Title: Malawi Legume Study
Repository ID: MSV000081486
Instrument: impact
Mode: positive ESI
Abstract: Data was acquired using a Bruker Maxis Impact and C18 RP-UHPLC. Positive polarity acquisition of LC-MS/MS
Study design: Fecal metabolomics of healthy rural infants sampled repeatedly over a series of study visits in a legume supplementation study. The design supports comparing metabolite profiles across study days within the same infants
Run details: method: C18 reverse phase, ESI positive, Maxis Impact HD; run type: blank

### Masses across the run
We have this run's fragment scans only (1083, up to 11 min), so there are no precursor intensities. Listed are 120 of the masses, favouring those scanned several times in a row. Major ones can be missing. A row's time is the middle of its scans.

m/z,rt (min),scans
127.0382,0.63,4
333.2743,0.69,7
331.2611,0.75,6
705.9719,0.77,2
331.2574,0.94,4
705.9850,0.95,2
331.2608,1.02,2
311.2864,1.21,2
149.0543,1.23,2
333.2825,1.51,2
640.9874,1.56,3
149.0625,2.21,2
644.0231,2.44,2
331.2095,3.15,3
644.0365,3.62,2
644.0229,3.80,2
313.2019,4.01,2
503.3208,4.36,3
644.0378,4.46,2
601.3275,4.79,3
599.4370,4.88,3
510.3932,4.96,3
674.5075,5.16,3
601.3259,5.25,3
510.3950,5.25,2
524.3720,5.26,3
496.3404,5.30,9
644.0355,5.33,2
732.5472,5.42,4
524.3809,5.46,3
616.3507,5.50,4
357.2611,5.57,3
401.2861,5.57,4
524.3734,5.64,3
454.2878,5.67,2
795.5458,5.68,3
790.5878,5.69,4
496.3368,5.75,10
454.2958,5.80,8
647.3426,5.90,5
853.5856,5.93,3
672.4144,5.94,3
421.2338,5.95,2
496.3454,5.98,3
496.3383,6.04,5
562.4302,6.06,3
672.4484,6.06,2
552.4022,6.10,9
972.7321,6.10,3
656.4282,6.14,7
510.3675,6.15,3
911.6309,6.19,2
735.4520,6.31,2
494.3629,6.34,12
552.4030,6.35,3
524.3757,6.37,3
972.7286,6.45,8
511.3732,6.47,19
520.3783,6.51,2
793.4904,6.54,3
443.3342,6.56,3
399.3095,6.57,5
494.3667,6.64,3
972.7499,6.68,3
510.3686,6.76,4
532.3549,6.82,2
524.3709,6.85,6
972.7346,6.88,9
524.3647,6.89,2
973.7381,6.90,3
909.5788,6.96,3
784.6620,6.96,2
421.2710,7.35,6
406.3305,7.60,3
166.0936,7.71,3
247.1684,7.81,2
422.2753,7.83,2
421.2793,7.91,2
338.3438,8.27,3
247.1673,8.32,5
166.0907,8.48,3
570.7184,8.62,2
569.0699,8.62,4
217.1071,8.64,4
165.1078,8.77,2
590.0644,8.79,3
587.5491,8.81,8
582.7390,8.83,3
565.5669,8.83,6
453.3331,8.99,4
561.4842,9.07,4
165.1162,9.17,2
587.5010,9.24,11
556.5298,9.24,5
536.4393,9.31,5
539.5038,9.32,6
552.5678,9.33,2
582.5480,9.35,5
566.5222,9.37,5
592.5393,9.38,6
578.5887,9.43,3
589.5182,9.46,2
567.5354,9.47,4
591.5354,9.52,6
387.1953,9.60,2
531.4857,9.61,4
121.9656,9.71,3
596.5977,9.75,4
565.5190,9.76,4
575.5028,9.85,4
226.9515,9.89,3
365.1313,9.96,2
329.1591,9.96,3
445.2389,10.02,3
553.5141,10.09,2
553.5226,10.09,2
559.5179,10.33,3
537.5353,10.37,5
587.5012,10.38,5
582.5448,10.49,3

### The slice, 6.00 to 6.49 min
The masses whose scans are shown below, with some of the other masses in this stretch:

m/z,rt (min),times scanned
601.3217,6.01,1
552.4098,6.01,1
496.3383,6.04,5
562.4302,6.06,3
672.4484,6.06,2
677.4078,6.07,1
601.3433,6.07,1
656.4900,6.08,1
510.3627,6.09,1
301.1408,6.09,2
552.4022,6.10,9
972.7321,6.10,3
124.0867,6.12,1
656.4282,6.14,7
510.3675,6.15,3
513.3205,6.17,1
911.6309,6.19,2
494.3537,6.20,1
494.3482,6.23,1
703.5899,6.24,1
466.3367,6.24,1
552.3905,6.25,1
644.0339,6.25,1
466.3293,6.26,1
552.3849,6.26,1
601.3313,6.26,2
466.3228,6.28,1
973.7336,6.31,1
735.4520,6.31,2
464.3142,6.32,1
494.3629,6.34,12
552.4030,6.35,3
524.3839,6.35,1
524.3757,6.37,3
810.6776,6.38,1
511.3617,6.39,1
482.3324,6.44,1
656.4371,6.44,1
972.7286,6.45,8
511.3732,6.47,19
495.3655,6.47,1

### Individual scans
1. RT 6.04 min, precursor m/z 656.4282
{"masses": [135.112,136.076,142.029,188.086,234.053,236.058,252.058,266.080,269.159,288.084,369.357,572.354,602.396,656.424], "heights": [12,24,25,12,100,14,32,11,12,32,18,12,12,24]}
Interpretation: Precursor loses 3 H2O to 602.396. Low-mass fragments fit 135.112 C5H15N2O2+.

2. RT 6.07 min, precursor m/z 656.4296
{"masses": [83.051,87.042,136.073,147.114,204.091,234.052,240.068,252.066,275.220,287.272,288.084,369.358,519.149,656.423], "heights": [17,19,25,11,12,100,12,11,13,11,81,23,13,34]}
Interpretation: No annotation.

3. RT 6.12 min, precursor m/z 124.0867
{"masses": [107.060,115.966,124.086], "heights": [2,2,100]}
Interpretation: Ion C6H10N3+, likely [M+H]+ of C6H9N3; structure open. Confidence 0.88.
Peak formulas, by exact mass: 124.086 = C6H10N3+ precursor; 107.060 = C6H7N2+
Candidates for C6H9N3 [M+H]+, with the chance of each: 2-amino-4,6-dimethylpyrimidine, Cc1cc(C)nc(N)n1, p=0.13; benzene-1,3,5-triamine, Nc1cc(N)cc(N)c1, p=0.04; 2,5-dimethylpyrimidin-4-amine, Cc1ncc(C)c(N)n1, p=0.04; not listed, p=0.79

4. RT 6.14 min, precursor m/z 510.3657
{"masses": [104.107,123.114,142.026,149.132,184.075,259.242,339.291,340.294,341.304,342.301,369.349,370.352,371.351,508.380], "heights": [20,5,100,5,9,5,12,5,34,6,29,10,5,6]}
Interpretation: Tentative composition C25H52NO9+. This scan alone may not settle the call. Confidence 0.59.
Peak formulas, by exact mass: 342.301 = C20H40NO3+; 341.304 = C21H41O3+; 259.242 = C19H31+; 149.132 = C11H17+

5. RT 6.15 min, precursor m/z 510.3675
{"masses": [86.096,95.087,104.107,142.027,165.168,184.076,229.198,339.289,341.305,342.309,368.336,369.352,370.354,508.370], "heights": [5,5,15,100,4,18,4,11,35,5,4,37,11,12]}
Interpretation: Tentative composition C29H53NO4P+. This scan alone may not settle the call. Confidence 0.69.
Peak formulas, by exact mass: 369.352 = C27H45+; 184.076 = C12H10NO+; 142.027 = C2H9NO4P+; 104.107 = C5H14NO+; 86.096 = C5H12N+

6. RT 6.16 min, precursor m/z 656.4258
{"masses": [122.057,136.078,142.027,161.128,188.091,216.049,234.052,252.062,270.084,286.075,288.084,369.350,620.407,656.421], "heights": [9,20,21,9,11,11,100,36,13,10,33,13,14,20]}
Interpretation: Precursor loses 2 H2O to 620.407.

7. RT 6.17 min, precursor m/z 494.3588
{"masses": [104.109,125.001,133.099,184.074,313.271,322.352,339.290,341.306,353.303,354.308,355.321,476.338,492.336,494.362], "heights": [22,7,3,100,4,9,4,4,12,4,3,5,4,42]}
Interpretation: Ion C25H53NO6P+, likely [M+H]+ of C25H52NO6P; structure open. Confidence 0.82. Class: Glycerophospholipids.
Peak formulas, by exact mass: 494.362 = C25H53NO6P+ precursor; 353.303 = C22H41O3+; 184.074 = C5H15NO4P+; 125.001 = C2H6O4P+

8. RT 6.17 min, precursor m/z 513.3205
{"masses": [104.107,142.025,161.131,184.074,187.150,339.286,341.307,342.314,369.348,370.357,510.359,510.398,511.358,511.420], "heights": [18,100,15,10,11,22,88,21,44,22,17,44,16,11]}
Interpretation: A weak lead: LPG 18:0, C24H49O9P, [M+H]+. Confidence 0.58.
Peak formulas, by exact mass: 341.307 = C21H41O3+; 187.150 = C14H19+

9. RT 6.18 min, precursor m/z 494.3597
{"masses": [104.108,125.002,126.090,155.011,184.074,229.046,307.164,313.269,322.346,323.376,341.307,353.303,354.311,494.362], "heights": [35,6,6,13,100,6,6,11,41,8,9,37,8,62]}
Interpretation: A weak lead: LPC O-17:1, C25H52NO6P, [M+H]+. Confidence 0.58.
Peak formulas, by exact mass: 494.362 = C25H53NO6P+ precursor; 353.303 = C22H41O3+; 341.307 = C21H41O3+; 322.346 = C22H44N+; 155.011 = C3H8O5P+; 104.108 = C5H14NO+

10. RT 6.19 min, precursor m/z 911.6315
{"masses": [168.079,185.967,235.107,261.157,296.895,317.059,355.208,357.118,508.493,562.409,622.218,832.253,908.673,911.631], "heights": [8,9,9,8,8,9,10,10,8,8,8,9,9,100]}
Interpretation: Ion formula C45H92NaO16+; adduct and structure open. This ion alone may not settle the call.

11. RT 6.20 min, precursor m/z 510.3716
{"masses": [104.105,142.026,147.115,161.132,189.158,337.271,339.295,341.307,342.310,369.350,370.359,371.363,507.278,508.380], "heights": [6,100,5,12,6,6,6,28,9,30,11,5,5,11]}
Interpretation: [M+H]+ of C29H52NO4P; probably CC(C)CCCC(C)C1CCC2C3CC=C4CC(OP(=O)(O)OCCN)CCC4(C)C3CCC12C or a near isomer. Confidence 0.71.
Peak formulas, by exact mass: 369.350 = C27H45+; 161.132 = C12H17+; 142.026 = C2H9NO4P+
Candidates for C29H52NO4P [M+H]+, with the chance of each: CC(C)CCCC(C)C1CCC2C3CC=C4CC(OP(=O)(O)OCCN)CCC4(C)C3CCC12C, p=0.16; not listed, p=0.84

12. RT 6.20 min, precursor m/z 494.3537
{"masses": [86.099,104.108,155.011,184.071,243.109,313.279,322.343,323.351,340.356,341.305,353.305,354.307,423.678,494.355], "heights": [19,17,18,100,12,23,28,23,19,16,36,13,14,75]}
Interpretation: Low-mass fragments fit 104.108 C5H14NO+. Commonly read as 104.108 (choline), though other structures fit.

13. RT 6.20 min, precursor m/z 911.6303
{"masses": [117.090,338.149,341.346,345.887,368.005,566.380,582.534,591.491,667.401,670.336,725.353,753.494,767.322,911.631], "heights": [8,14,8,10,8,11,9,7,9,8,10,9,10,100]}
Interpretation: Ion formula C45H92NaO16+; adduct and structure open. This ion alone may not settle the call.

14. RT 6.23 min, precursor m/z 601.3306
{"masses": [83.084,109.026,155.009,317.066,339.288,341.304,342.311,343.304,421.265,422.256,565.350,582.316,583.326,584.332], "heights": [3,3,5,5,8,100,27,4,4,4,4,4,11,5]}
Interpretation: Probably LPI 18:0, C27H53O12P, as [M+H]+. Confidence 0.75.
Peak formulas, by exact mass: 583.326 = C27H52O11P+; 341.304 = C21H41O3+; 339.288 = C21H39O3+

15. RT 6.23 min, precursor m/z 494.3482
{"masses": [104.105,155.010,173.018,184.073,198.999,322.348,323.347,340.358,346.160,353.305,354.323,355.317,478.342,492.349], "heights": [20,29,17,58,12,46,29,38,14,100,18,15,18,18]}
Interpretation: No annotation.

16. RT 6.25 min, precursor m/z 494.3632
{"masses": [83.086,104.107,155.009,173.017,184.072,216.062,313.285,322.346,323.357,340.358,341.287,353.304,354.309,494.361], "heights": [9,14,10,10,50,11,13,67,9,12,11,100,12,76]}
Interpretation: A weak lead: LPC O-17:1, C25H52NO6P, [M+H]+. This scan alone may not settle the call. Confidence 0.53.
Peak formulas, by exact mass: 494.361 = C25H53NO6P+ precursor; 353.304 = C22H41O3+; 340.358 = C22H46NO+; 322.346 = C22H44N+; 216.062 = C5H15NO6P+; 184.072 = C5H15NO4P+; 155.009 = C3H8O5P+; 104.107 = C5H14NO+; 83.086 = C6H11+

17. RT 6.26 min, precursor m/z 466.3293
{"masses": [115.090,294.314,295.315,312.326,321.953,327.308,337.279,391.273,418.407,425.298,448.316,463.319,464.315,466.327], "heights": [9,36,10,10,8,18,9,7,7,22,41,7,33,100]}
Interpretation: Ion formula C23H49NO6P+; adduct and structure open. This scan alone may not settle the call.

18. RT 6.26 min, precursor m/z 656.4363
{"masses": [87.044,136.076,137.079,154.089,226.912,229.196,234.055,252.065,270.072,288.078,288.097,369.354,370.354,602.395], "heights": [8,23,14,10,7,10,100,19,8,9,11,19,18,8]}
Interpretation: Low-mass fragments fit 87.044 C4H7O2+.

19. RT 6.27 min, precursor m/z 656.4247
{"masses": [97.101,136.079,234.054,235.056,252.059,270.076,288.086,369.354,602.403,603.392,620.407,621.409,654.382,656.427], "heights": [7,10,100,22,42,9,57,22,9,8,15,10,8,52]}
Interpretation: Precursor loses 2 H2O to 620.407. Low-mass fragments fit 97.101 C7H13+.

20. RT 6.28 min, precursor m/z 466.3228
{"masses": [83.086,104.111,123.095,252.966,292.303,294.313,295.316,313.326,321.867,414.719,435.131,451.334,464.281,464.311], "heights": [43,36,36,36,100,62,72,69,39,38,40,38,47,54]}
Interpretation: Low-mass fragments fit 83.086 C6H11+.

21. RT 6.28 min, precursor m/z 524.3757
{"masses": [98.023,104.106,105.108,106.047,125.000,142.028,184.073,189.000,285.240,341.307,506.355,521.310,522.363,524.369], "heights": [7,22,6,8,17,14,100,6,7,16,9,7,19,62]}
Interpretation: Low-mass fragments fit 104.106 C5H14NO+. Commonly read as 104.106 (choline), though other structures fit. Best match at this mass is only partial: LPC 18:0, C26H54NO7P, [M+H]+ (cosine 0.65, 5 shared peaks).

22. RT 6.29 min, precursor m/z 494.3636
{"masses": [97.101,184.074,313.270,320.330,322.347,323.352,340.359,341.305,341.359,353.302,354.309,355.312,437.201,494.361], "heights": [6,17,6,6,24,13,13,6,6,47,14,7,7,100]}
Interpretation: A weak lead: LPC O-17:1, C25H52NO6P, [M+H]+. This scan alone may not settle the call. Confidence 0.51.
Peak formulas, by exact mass: 494.361 = C25H53NO6P+ precursor; 353.302 = C22H41O3+; 341.305 = C21H41O3+; 340.359 = C22H46NO+; 322.347 = C22H44N+; 320.330 = C22H42N+; 184.074 = C5H15NO4P+; 97.101 = C7H13+

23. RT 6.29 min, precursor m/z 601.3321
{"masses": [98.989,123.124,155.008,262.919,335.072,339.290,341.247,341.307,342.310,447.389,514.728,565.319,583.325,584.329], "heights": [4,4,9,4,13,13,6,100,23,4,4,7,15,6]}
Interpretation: Probably LPI 18:0, C27H53O12P, as [M+H]+. Confidence 0.74.
Peak formulas, by exact mass: 583.325 = C27H52O11P+; 341.307 = C21H41O3+; 341.247 = C16H38O5P+; 339.290 = C21H39O3+; 335.072 = C9H20O11P+

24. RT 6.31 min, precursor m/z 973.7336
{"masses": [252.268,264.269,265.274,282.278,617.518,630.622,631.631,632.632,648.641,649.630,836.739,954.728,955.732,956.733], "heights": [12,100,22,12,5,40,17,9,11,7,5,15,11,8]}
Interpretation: A weak lead: Hex2Cer 42:2;O2, C54H101NO13, [M+H]+. What was isolated is the M+1 isotope of that ion. Confidence 0.67.

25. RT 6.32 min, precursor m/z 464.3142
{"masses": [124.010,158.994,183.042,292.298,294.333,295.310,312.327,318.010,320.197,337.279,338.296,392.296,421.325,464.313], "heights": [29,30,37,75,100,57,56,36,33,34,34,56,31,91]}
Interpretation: Ion formula C23H47NO6P+; adduct and structure open. This scan alone may not settle the call.

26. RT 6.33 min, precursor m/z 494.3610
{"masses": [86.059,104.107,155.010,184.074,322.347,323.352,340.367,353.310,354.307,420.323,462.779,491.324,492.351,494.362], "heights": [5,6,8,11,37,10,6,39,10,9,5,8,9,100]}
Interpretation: Tentative composition C25H53NO6P+. This scan alone may not settle the call.

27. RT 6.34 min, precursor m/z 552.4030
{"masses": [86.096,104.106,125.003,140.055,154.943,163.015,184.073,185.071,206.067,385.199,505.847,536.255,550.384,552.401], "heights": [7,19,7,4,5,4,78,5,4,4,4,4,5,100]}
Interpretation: [M+H]+ of LPC 20:0, C28H58NO7P (rule-based lipid annotation).
Peak formulas, by exact mass: 552.401 = C28H59NO7P+ precursor; 184.073 = C5H15NO4P+; 163.015 = C5H8O4P+; 104.106 = C5H14NO+; 86.096 = C5H12N+

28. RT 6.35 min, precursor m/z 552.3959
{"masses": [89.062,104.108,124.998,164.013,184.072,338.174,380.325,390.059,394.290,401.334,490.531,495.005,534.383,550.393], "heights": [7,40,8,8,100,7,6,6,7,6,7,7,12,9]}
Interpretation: Precursor loses H2O to 534.383. Low-mass fragments fit 104.108 C5H14NO+. Commonly read as 104.108 (choline), though other structures fit.

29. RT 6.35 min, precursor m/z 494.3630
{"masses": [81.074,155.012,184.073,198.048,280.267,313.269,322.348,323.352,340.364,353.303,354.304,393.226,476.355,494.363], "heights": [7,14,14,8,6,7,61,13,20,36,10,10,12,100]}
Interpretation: Tentative composition C25H53NO6P+. Confidence 0.63.
Peak formulas, by exact mass: 494.363 = C25H53NO6P+ precursor; 353.303 = C22H41O3+; 322.348 = C22H44N+; 184.073 = C5H15NO4P+

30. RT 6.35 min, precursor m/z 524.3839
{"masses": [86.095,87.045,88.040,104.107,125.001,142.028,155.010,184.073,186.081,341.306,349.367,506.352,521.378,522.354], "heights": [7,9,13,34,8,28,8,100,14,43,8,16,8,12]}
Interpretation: Low-mass fragments fit 104.107 C5H14NO+, 88.040 C3H6NO2+, 87.045 C4H7O2+. Commonly read as 104.107 (choline), though other structures fit.

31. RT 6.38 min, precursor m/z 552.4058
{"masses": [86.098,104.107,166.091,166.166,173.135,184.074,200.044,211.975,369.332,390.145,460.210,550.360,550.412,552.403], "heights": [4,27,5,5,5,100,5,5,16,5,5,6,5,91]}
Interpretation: lysophosphatidylcholine; LPC 20:0; C28H58NO7P; [M+H]+.
Peak formulas, by exact mass: 552.403 = C28H59NO7P+ precursor; 184.074 = C5H15NO4P+; 104.107 = C5H14NO+

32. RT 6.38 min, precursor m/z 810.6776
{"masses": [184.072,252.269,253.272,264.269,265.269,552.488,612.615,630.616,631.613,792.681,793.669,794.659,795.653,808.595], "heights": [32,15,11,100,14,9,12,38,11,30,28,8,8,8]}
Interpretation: HexCer 18:1;O2/24:1, C48H91NO8, [M+H]+; hexosylceramide by its class-specific fragments. Double-bond positions are not determined.
Peak formulas, by exact mass: 631.613 = C46H79+; 630.616 = C42H80NO2+; 264.269 = C18H34N+; 252.269 = C17H34N+

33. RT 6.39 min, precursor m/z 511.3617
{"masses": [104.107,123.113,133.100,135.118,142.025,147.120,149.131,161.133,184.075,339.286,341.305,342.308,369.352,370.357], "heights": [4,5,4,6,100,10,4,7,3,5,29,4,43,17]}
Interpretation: Low-mass fragments fit 161.133 C12H17+, 135.118 C10H15+.

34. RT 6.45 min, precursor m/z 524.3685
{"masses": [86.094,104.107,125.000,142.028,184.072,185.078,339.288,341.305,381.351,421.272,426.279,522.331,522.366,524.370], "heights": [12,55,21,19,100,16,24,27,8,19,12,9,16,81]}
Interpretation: Level 3: LPC 18:0 | C26H54NO7P | [M+H]+.
Peak formulas, by exact mass: 524.370 = C26H55NO7P+ precursor; 426.279 = C23H41NO4P+; 421.272 = C21H42O6P+; 341.305 = C21H41O3+; 339.288 = C21H39O3+; 184.072 = C5H15NO4P+; 125.000 = C2H6O4P+; 104.107 = C5H14NO+

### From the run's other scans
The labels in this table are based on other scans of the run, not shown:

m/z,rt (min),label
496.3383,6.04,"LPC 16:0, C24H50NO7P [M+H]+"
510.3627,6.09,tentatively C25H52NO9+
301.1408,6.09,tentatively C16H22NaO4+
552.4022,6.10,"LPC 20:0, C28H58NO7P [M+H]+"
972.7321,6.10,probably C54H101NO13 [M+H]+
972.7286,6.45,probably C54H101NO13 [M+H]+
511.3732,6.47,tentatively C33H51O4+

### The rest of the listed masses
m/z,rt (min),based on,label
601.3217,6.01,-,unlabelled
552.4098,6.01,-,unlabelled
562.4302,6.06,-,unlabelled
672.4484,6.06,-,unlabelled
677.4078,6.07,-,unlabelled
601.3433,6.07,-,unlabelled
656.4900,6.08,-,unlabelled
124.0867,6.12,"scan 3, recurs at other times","probably C6H9N3 [M+H]+ (perhaps background, or a peak's tail)"
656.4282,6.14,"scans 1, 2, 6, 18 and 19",unlabelled
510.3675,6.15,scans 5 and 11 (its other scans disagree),"likely CC(C)CCCC(C)C1CCC2C3CC=C4CC(OP(=O)(O)OCCN)CCC4(C)C3CCC12C or an isomer, C29H52NO4P [M+H]+"
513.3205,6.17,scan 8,"tentatively LPG 18:0, C24H49O9P [M+H]+"
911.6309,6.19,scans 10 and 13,probably C45H92NaO16+
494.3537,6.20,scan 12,unlabelled
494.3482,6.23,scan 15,unlabelled
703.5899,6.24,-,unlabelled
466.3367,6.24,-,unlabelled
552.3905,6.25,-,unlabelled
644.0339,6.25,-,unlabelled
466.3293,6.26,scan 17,probably C23H49NO6P+
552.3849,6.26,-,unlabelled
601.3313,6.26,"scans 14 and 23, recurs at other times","likely LPI 18:0, C27H53O12P [M+H]+ (perhaps background, or a peak's tail)"
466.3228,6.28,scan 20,unlabelled
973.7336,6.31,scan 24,perhaps an isotope peak of C54H102NO13+
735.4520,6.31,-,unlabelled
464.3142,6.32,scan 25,probably C23H47NO6P+
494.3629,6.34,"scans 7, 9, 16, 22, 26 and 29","tentatively LPC O-17:1, C25H52NO6P [M+H]+"
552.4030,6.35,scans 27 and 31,"LPC 20:0, C28H58NO7P [M+H]+"
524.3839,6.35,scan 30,unlabelled
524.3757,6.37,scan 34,"LPC 18:0, C26H54NO7P [M+H]+"
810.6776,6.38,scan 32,"HexCer 18:1;O2/24:1, C48H91NO8 [M+H]+"
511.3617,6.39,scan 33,unlabelled
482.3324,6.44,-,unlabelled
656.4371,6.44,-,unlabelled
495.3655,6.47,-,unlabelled